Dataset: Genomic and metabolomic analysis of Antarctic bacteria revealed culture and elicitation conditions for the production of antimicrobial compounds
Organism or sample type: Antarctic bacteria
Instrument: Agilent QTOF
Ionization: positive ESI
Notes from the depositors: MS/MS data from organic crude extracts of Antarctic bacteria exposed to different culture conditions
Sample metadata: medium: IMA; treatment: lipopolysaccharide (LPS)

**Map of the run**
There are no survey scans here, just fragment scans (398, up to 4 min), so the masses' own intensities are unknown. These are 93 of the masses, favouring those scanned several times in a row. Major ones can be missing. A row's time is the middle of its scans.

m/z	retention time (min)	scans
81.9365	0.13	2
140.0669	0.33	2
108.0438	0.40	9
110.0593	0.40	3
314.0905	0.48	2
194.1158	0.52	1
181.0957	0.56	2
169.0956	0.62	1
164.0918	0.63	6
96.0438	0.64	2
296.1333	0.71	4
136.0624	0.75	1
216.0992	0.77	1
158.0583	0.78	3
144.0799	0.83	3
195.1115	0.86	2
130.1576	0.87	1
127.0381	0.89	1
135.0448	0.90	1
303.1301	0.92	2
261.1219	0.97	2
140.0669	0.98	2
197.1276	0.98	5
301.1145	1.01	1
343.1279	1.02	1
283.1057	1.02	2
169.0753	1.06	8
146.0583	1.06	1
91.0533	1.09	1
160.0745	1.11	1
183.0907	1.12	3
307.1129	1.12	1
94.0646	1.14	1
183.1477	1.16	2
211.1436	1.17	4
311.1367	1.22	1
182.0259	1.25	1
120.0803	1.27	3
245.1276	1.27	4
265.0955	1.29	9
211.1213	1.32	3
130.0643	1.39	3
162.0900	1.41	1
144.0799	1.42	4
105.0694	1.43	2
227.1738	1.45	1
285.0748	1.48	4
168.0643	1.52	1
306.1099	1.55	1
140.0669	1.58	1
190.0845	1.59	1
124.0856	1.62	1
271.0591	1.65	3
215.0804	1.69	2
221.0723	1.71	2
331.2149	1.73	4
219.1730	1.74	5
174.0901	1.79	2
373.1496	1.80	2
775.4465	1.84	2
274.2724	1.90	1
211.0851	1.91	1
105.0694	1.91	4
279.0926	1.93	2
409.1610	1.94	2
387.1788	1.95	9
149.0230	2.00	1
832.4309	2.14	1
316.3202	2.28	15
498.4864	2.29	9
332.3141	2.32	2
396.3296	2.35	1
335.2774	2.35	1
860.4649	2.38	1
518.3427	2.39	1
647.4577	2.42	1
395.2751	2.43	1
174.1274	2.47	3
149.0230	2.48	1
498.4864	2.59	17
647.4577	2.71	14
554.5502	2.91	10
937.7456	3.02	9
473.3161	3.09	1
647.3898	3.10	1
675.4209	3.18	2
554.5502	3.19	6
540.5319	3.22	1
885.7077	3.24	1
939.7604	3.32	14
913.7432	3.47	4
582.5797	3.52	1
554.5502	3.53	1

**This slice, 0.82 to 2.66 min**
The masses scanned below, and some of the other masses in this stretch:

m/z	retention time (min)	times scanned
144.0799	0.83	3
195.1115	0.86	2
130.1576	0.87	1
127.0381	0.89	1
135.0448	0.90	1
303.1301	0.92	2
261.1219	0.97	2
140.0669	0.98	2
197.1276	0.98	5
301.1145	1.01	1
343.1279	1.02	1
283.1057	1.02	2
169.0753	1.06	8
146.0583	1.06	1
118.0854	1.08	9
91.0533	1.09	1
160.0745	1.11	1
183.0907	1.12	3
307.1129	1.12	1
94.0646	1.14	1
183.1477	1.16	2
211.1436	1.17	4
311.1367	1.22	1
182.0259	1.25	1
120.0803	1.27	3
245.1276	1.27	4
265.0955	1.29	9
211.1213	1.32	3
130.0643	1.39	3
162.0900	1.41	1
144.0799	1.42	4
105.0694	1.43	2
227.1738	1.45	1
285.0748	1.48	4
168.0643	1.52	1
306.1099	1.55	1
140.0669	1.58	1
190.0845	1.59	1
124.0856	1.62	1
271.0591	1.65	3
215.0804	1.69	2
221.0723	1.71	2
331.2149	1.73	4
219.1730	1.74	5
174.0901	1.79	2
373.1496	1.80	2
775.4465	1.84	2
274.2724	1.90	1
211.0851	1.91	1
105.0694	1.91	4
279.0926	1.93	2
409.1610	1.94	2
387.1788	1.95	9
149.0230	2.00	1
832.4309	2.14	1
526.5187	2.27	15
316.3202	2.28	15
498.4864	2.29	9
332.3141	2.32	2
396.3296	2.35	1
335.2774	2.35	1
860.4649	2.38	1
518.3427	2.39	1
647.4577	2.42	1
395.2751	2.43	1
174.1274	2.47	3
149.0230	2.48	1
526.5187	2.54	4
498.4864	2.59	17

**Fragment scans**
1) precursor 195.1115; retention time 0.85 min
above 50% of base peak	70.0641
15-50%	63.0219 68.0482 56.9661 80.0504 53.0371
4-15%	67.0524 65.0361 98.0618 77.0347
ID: Tentatively O=C1C2CCCN2C(=O)C2CCCN12 or a related isomer (C10H14N2O2, [M+H]+). A better scan would help confirm this. Confidence 0.56.
Fragment ions:
- 53.0371: C4H5+
- 63.0219: C5H3+
- 67.0524: C5H7+
- 68.0482: C4H6N+
- 70.0641: C4H8N+
- 80.0504: C5H6N+

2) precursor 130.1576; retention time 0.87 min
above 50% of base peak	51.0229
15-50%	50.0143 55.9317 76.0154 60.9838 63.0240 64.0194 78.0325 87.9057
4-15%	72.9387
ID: Tentative composition C8H20N+. A better scan would help confirm this.

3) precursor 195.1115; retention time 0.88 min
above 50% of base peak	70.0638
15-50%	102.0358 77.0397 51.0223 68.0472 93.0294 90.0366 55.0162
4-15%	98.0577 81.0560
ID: Tentative composition C10H15N2O2+. Confidence 0.77.
Fragment ions:
- 51.0223: C4H3+
- 55.0162: C3H3O+
- 70.0638: C4H8N+
- 77.0397: C6H5+
Ranked candidates for C10H14N2O2 [M+H]+:
- O=C1C2CCCN2C(=O)C2CCCN12: 0.34
- not listed: 0.66

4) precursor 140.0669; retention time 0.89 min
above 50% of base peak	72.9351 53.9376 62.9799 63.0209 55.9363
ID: Ion formula C5H11NNaO2+; adduct and structure open. This ion alone may not settle the call. Some main peaks are unassigned, so the spectrum may be mixed.

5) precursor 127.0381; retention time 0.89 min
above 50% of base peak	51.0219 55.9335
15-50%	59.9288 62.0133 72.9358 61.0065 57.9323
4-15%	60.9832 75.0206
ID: Ion formula C6H7O3+; adduct and structure open. Some main peaks are unassigned, so the spectrum may be mixed.

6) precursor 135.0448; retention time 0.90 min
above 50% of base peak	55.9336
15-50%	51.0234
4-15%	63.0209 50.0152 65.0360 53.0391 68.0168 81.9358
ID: By mass alone: 53.0391 C4H5+, 51.0234 C4H3+. Formula: undetermined. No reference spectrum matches.

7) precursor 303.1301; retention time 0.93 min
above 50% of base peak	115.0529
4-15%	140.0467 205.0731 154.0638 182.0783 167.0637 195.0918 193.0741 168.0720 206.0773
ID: Formula: undetermined. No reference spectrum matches.

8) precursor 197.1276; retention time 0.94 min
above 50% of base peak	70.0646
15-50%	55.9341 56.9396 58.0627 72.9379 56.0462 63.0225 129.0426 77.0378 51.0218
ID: Ion C10H17N2O2+, likely [M+H]+ of C10H16N2O2; structure open. Some main peaks are unassigned, so the spectrum may be mixed.

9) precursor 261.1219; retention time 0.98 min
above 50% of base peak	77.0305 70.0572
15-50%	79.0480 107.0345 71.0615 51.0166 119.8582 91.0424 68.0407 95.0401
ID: Tentative composition C14H17N2O3+. A better scan would help confirm this. Some main peaks are unassigned, so the spectrum may be mixed.

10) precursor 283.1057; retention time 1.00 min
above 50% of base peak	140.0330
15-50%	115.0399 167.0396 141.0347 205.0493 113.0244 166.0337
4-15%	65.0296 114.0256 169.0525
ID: Ion C16H15N2O3+, likely [M+H]+ of C16H14N2O3; structure open. Confidence 0.90. Likely class: Harmala alkaloids. A better scan would help confirm this.
Fragment ions:
- 113.0244: C5H5O3+
- 115.0399: C5H7O3+
- 140.0330: C6H6NO3+

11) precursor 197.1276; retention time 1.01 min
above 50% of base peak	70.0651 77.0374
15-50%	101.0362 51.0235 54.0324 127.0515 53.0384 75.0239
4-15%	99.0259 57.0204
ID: Ion C10H17N2O2+, likely [M+H]+ of C10H16N2O2; structure open. A better scan would help confirm this. Confidence 0.77.
Fragment ions:
- 51.0235: C4H3+
- 53.0384: C4H5+
- 54.0324: C3H4N+
- 70.0651: C4H8N+
- 77.0374: C6H5+

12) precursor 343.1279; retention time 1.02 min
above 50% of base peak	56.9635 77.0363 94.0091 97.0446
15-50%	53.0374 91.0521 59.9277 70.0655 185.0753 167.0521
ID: Tentative composition C16H20N2NaO5+. This ion alone may not settle the call. Some main peaks are unassigned, so the spectrum may be mixed.

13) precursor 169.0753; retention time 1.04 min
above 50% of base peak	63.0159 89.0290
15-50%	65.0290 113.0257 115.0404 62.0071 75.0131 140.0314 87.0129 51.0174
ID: Ion formula C11H9N2+; adduct and structure open. A better scan would help confirm this. Some main peaks are unassigned, so the spectrum may be mixed.

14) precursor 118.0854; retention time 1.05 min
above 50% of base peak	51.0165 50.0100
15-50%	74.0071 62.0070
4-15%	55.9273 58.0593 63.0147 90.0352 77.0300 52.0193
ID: Ion formula C5H12NO2+; adduct and structure open. A better scan would help confirm this. Some main peaks are unassigned, so the spectrum may be mixed.

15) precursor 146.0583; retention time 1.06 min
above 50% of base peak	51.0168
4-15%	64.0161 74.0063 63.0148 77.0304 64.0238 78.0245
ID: Ion formula C9H8NO+; adduct and structure open. Some main peaks are unassigned, so the spectrum may be mixed.

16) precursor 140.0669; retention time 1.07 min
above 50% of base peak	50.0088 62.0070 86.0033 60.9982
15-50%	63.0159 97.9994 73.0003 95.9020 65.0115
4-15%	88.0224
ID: Tentative composition C5H11NNaO2+. This ion alone may not settle the call. Some main peaks are unassigned, so the spectrum may be mixed.

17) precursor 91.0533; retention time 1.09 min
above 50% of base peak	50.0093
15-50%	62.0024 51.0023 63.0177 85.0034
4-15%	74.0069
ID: Tentative composition C7H7+. A better scan would help confirm this. Some main peaks are unassigned, so the spectrum may be mixed.

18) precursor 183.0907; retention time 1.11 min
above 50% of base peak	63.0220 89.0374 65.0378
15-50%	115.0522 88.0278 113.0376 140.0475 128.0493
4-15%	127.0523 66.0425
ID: [M+H]+ of C12H10N2; best candidate, uncertain: Harman, Cc1nccc2c1[nH]c1ccccc12. Confidence 0.53.
Fragment ions:
- 63.0220: C5H3+
- 65.0378: C5H5+
- 89.0374: C7H5+
- 113.0376: C9H5+
- 127.0523: C10H7+
- 128.0493: C9H6N+
- 140.0475: C10H6N+
Ranked candidates for C12H10N2 [M+H]+:
- Harman, Cc1nccc2c1[nH]c1ccccc12: 0.53
- Marinoquinoline A, Cc1nc2ccccc2c2cc[nH]c12: 0.03
- not listed: 0.44

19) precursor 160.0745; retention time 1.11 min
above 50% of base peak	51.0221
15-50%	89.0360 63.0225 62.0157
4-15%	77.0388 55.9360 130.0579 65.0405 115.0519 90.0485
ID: Ion formula C10H10NO+; adduct and structure open. A better scan would help confirm this. Confidence 0.97.
Fragment ions:
- 51.0221: C4H3+
- 63.0225: C5H3+
- 77.0388: C6H5+

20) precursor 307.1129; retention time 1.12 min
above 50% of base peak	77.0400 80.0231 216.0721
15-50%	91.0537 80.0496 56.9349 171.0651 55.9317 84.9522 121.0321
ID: By mass alone: 80.0496 C5H6N+. Formula: undetermined. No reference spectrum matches.

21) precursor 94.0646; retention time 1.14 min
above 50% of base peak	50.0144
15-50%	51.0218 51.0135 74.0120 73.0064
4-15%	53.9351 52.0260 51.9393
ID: Ion formula C6H8N+; adduct and structure open. A better scan would help confirm this. Confidence 0.98.
Fragment ions:
- 51.0218: C4H3+

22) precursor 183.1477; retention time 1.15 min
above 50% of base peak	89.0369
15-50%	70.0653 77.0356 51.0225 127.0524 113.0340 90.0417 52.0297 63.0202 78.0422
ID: Tentative composition C10H19N2O+. A better scan would help confirm this. Some main peaks are unassigned, so the spectrum may be mixed.

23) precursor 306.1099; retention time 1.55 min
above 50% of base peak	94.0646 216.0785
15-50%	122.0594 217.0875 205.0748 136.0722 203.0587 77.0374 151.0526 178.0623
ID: Tentative composition C19H16NO3+. A better scan would help confirm this. Confidence 0.80.
Fragment ions:
- 77.0374: C6H5+
- 94.0646: C6H8N+
- 122.0594: C7H8NO+
- 151.0526: C12H7+
- 216.0785: C16H10N+

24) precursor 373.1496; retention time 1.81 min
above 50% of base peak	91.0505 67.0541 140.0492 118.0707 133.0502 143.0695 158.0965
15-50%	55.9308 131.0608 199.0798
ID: By mass alone: 158.0965 C11H12N+, 67.0541 C5H7+. Formula: undetermined. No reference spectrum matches.

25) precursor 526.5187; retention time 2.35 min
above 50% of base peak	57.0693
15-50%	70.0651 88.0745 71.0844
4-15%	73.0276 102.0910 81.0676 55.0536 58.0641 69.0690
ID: Ion formula C33H68NO3+; adduct and structure open. Confidence 0.96.
Fragment ions:
- 55.0536: C4H7+
- 57.0693: C4H9+
- 69.0690: C5H9+
- 71.0844: C5H11+
- 73.0276: C3H5O2+

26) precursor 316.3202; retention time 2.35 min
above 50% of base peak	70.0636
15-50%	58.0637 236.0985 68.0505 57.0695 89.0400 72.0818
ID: Ion formula C19H42NO2+; adduct and structure open. Confidence 0.99.
Fragment ions:
- 57.0695: C4H9+
- 58.0637: C3H8N+
- 68.0505: C4H6N+
- 70.0636: C4H8N+
- 72.0818: C4H10N+

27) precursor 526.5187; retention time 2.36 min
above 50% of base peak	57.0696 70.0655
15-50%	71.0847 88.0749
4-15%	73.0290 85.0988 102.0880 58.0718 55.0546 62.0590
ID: Ion formula C33H68NO3+; adduct and structure open. Confidence 0.96.
Fragment ions:
- 55.0546: C4H7+
- 57.0696: C4H9+
- 71.0847: C5H11+
- 73.0290: C3H5O2+

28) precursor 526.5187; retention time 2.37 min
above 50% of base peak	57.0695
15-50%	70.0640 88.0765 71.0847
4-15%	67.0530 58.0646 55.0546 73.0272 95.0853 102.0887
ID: Ion formula C33H68NO3+; adduct and structure open. Confidence 0.96.
Fragment ions:
- 55.0546: C4H7+
- 57.0695: C4H9+
- 67.0530: C5H7+
- 71.0847: C5H11+
- 73.0272: C3H5O2+
- 95.0853: C7H11+

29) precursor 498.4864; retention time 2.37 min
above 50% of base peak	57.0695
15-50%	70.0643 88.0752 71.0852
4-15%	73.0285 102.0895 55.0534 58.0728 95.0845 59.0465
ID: Ion formula C31H64NO3+; adduct and structure open. Confidence 0.93.
Fragment ions:
- 55.0534: C4H7+
- 57.0695: C4H9+
- 71.0852: C5H11+
- 73.0285: C3H5O2+
- 95.0845: C7H11+

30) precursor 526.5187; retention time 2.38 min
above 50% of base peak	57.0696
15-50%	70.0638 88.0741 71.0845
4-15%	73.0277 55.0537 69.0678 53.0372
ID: Ion formula C33H68NO3+; adduct and structure open. Confidence 0.96.
Fragment ions:
- 53.0372: C4H5+
- 55.0537: C4H7+
- 57.0696: C4H9+
- 71.0845: C5H11+
- 73.0277: C3H5O2+

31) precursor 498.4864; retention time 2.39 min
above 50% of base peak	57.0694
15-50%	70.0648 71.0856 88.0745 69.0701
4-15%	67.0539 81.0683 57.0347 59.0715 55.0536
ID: Ion formula C31H64NO3+; adduct and structure open. Confidence 0.93.
Fragment ions:
- 55.0536: C4H7+
- 57.0347: C3H5O+
- 57.0694: C4H9+
- 67.0539: C5H7+
- 69.0701: C5H9+
- 71.0856: C5H11+
- 81.0683: C6H9+

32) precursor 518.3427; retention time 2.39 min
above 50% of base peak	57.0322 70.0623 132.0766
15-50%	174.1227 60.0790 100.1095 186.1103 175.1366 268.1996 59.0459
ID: By mass alone: 60.0790 C3H10N+, 57.0322 C3H5O+. Formula: undetermined. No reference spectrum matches.

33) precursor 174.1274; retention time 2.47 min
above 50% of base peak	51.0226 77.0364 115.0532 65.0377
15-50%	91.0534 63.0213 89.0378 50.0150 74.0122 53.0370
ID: Ion formula C12H16N+; adduct and structure open. Confidence 1.00.
Fragment ions:
- 51.0226: C4H3+
- 53.0370: C4H5+
- 63.0213: C5H3+
- 65.0377: C5H5+
- 89.0378: C7H5+
- 91.0534: C7H7+
- 115.0532: C9H7+

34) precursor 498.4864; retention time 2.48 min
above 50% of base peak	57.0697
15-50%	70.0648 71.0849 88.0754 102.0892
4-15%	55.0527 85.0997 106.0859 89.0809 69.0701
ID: Ion formula C31H64NO3+; adduct and structure open. Confidence 0.93.
Fragment ions:
- 55.0527: C4H7+
- 57.0697: C4H9+
- 69.0701: C5H9+
- 71.0849: C5H11+
- 85.0997: C6H13+

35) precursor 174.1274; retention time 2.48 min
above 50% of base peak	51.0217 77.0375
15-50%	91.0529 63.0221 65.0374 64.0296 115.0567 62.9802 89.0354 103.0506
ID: Ion formula C12H16N+; adduct and structure open. Confidence 1.00.
Fragment ions:
- 51.0217: C4H3+
- 63.0221: C5H3+
- 65.0374: C5H5+
- 77.0375: C6H5+
- 91.0529: C7H7+

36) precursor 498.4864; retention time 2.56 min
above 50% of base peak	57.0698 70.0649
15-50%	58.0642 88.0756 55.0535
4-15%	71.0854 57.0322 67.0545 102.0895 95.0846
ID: Ion formula C31H64NO3+; adduct and structure open. Confidence 0.93.
Fragment ions:
- 55.0535: C4H7+
- 57.0322: C3H5O+
- 57.0698: C4H9+
- 67.0545: C5H7+
- 71.0854: C5H11+
- 95.0846: C7H11+

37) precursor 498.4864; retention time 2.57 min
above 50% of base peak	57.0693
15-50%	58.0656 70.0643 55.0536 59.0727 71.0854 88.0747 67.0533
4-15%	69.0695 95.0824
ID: Ion formula C31H64NO3+; adduct and structure open. Confidence 0.93.
Fragment ions:
- 55.0536: C4H7+
- 57.0693: C4H9+
- 67.0533: C5H7+
- 69.0695: C5H9+
- 71.0854: C5H11+

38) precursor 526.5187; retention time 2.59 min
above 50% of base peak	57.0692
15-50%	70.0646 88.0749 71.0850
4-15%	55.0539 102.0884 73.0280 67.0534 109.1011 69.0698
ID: Ion formula C33H68NO3+; adduct and structure open. Confidence 0.96.
Fragment ions:
- 55.0539: C4H7+
- 57.0692: C4H9+
- 67.0534: C5H7+
- 69.0698: C5H9+
- 71.0850: C5H11+
- 73.0280: C3H5O2+
- 109.1011: C8H13+

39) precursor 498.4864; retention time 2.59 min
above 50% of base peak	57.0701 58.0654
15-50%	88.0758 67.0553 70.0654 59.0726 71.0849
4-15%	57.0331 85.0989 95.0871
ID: Ion formula C31H64NO3+; adduct and structure open. Confidence 0.93.
Fragment ions:
- 57.0331: C3H5O+
- 57.0701: C4H9+
- 67.0553: C5H7+
- 71.0849: C5H11+

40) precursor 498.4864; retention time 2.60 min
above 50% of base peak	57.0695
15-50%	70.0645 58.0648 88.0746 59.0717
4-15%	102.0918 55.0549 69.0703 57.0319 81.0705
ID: Ion formula C31H64NO3+; adduct and structure open. Confidence 0.93.
Fragment ions:
- 55.0549: C4H7+
- 57.0319: C3H5O+
- 57.0695: C4H9+
- 69.0703: C5H9+
- 81.0705: C6H9+

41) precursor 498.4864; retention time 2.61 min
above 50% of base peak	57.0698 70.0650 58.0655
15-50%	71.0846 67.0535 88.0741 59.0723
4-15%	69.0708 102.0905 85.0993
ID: Ion formula C31H64NO3+; adduct and structure open. Confidence 0.93.
Fragment ions:
- 57.0698: C4H9+
- 67.0535: C5H7+
- 69.0708: C5H9+
- 71.0846: C5H11+
- 85.0993: C6H13+

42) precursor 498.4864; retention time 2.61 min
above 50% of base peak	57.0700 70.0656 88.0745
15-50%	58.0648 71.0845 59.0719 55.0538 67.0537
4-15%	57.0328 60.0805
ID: Ion formula C31H64NO3+; adduct and structure open. Confidence 0.93.
Fragment ions:
- 55.0538: C4H7+
- 57.0328: C3H5O+
- 57.0700: C4H9+
- 67.0537: C5H7+
- 71.0845: C5H11+

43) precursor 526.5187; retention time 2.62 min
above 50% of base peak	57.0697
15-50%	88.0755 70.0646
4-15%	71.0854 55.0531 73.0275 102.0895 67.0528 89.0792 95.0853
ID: Ion formula C33H68NO3+; adduct and structure open. Confidence 0.96.
Fragment ions:
- 55.0531: C4H7+
- 57.0697: C4H9+
- 67.0528: C5H7+
- 71.0854: C5H11+
- 73.0275: C3H5O2+
- 95.0853: C7H11+

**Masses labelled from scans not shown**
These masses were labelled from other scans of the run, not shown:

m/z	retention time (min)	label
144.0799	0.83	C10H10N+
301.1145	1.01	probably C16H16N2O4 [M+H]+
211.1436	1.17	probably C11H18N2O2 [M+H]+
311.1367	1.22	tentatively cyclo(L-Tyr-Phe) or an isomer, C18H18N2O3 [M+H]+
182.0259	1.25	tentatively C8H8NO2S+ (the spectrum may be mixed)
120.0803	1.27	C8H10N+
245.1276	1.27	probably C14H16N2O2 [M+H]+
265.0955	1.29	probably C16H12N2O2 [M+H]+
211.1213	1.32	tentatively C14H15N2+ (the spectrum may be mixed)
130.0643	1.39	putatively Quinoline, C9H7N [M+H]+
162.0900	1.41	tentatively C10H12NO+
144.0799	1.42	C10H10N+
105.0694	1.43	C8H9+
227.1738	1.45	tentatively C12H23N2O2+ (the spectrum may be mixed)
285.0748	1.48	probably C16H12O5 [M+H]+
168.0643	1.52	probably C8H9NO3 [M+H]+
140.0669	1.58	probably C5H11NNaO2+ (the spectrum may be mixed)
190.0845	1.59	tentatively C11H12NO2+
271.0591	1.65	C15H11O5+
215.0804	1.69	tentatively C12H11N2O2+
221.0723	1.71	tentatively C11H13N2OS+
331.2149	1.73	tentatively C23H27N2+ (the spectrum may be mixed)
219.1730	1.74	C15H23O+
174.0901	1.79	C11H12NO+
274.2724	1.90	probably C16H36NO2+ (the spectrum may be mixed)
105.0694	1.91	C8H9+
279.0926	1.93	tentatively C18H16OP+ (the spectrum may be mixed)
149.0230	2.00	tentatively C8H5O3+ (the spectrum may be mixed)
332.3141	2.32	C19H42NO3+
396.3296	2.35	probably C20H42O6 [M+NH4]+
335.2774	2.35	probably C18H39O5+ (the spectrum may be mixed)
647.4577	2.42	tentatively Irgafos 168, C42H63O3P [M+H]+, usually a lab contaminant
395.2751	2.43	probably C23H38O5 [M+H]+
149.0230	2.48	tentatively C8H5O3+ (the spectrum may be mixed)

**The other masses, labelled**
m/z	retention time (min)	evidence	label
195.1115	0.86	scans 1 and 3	tentatively O=C1C2CCCN2C(=O)C2CCCN12 or an isomer, C10H14N2O2 [M+H]+
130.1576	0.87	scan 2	tentatively C8H20N+
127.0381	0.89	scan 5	probably C6H7O3+ (the spectrum may be mixed)
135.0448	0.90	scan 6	not assigned
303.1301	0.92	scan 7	not assigned
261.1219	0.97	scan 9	tentatively C14H17N2O3+ (the spectrum may be mixed)
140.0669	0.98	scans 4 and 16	probably C5H11NNaO2+ (the spectrum may be mixed)
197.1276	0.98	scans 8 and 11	probably C10H16N2O2 [M+H]+ (the spectrum may be mixed)
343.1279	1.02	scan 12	tentatively C16H20N2NaO5+ (the spectrum may be mixed)
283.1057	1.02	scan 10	probably C16H14N2O3 [M+H]+
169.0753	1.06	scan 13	probably C11H9N2+ (the spectrum may be mixed)
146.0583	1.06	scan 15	probably C9H8NO+ (the spectrum may be mixed)
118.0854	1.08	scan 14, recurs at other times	probably C5H12NO2+ (the spectrum may be mixed) (perhaps background, or a peak's tail)
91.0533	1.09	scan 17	tentatively C7H7+ (the spectrum may be mixed)
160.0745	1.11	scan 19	probably C10H10NO+
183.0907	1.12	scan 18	tentatively Harman, C12H10N2 [M+H]+
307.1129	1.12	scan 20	not assigned
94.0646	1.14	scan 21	probably C6H8N+
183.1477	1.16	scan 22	tentatively C10H19N2O+ (the spectrum may be mixed)
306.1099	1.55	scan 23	tentatively C19H16NO3+
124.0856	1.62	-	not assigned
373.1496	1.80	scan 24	not assigned
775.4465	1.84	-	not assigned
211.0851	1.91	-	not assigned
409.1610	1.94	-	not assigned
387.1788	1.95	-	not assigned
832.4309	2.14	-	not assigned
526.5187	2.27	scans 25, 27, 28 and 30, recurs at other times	C33H68NO3+ (perhaps background, or a peak's tail)
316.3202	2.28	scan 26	C19H42NO2+
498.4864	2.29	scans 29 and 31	C31H64NO3+
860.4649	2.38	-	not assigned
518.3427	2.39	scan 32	not assigned
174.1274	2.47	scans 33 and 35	C12H16N+
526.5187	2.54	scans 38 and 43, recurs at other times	C33H68NO3+ (perhaps background, or a peak's tail)
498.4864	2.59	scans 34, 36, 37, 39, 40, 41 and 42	C31H64NO3+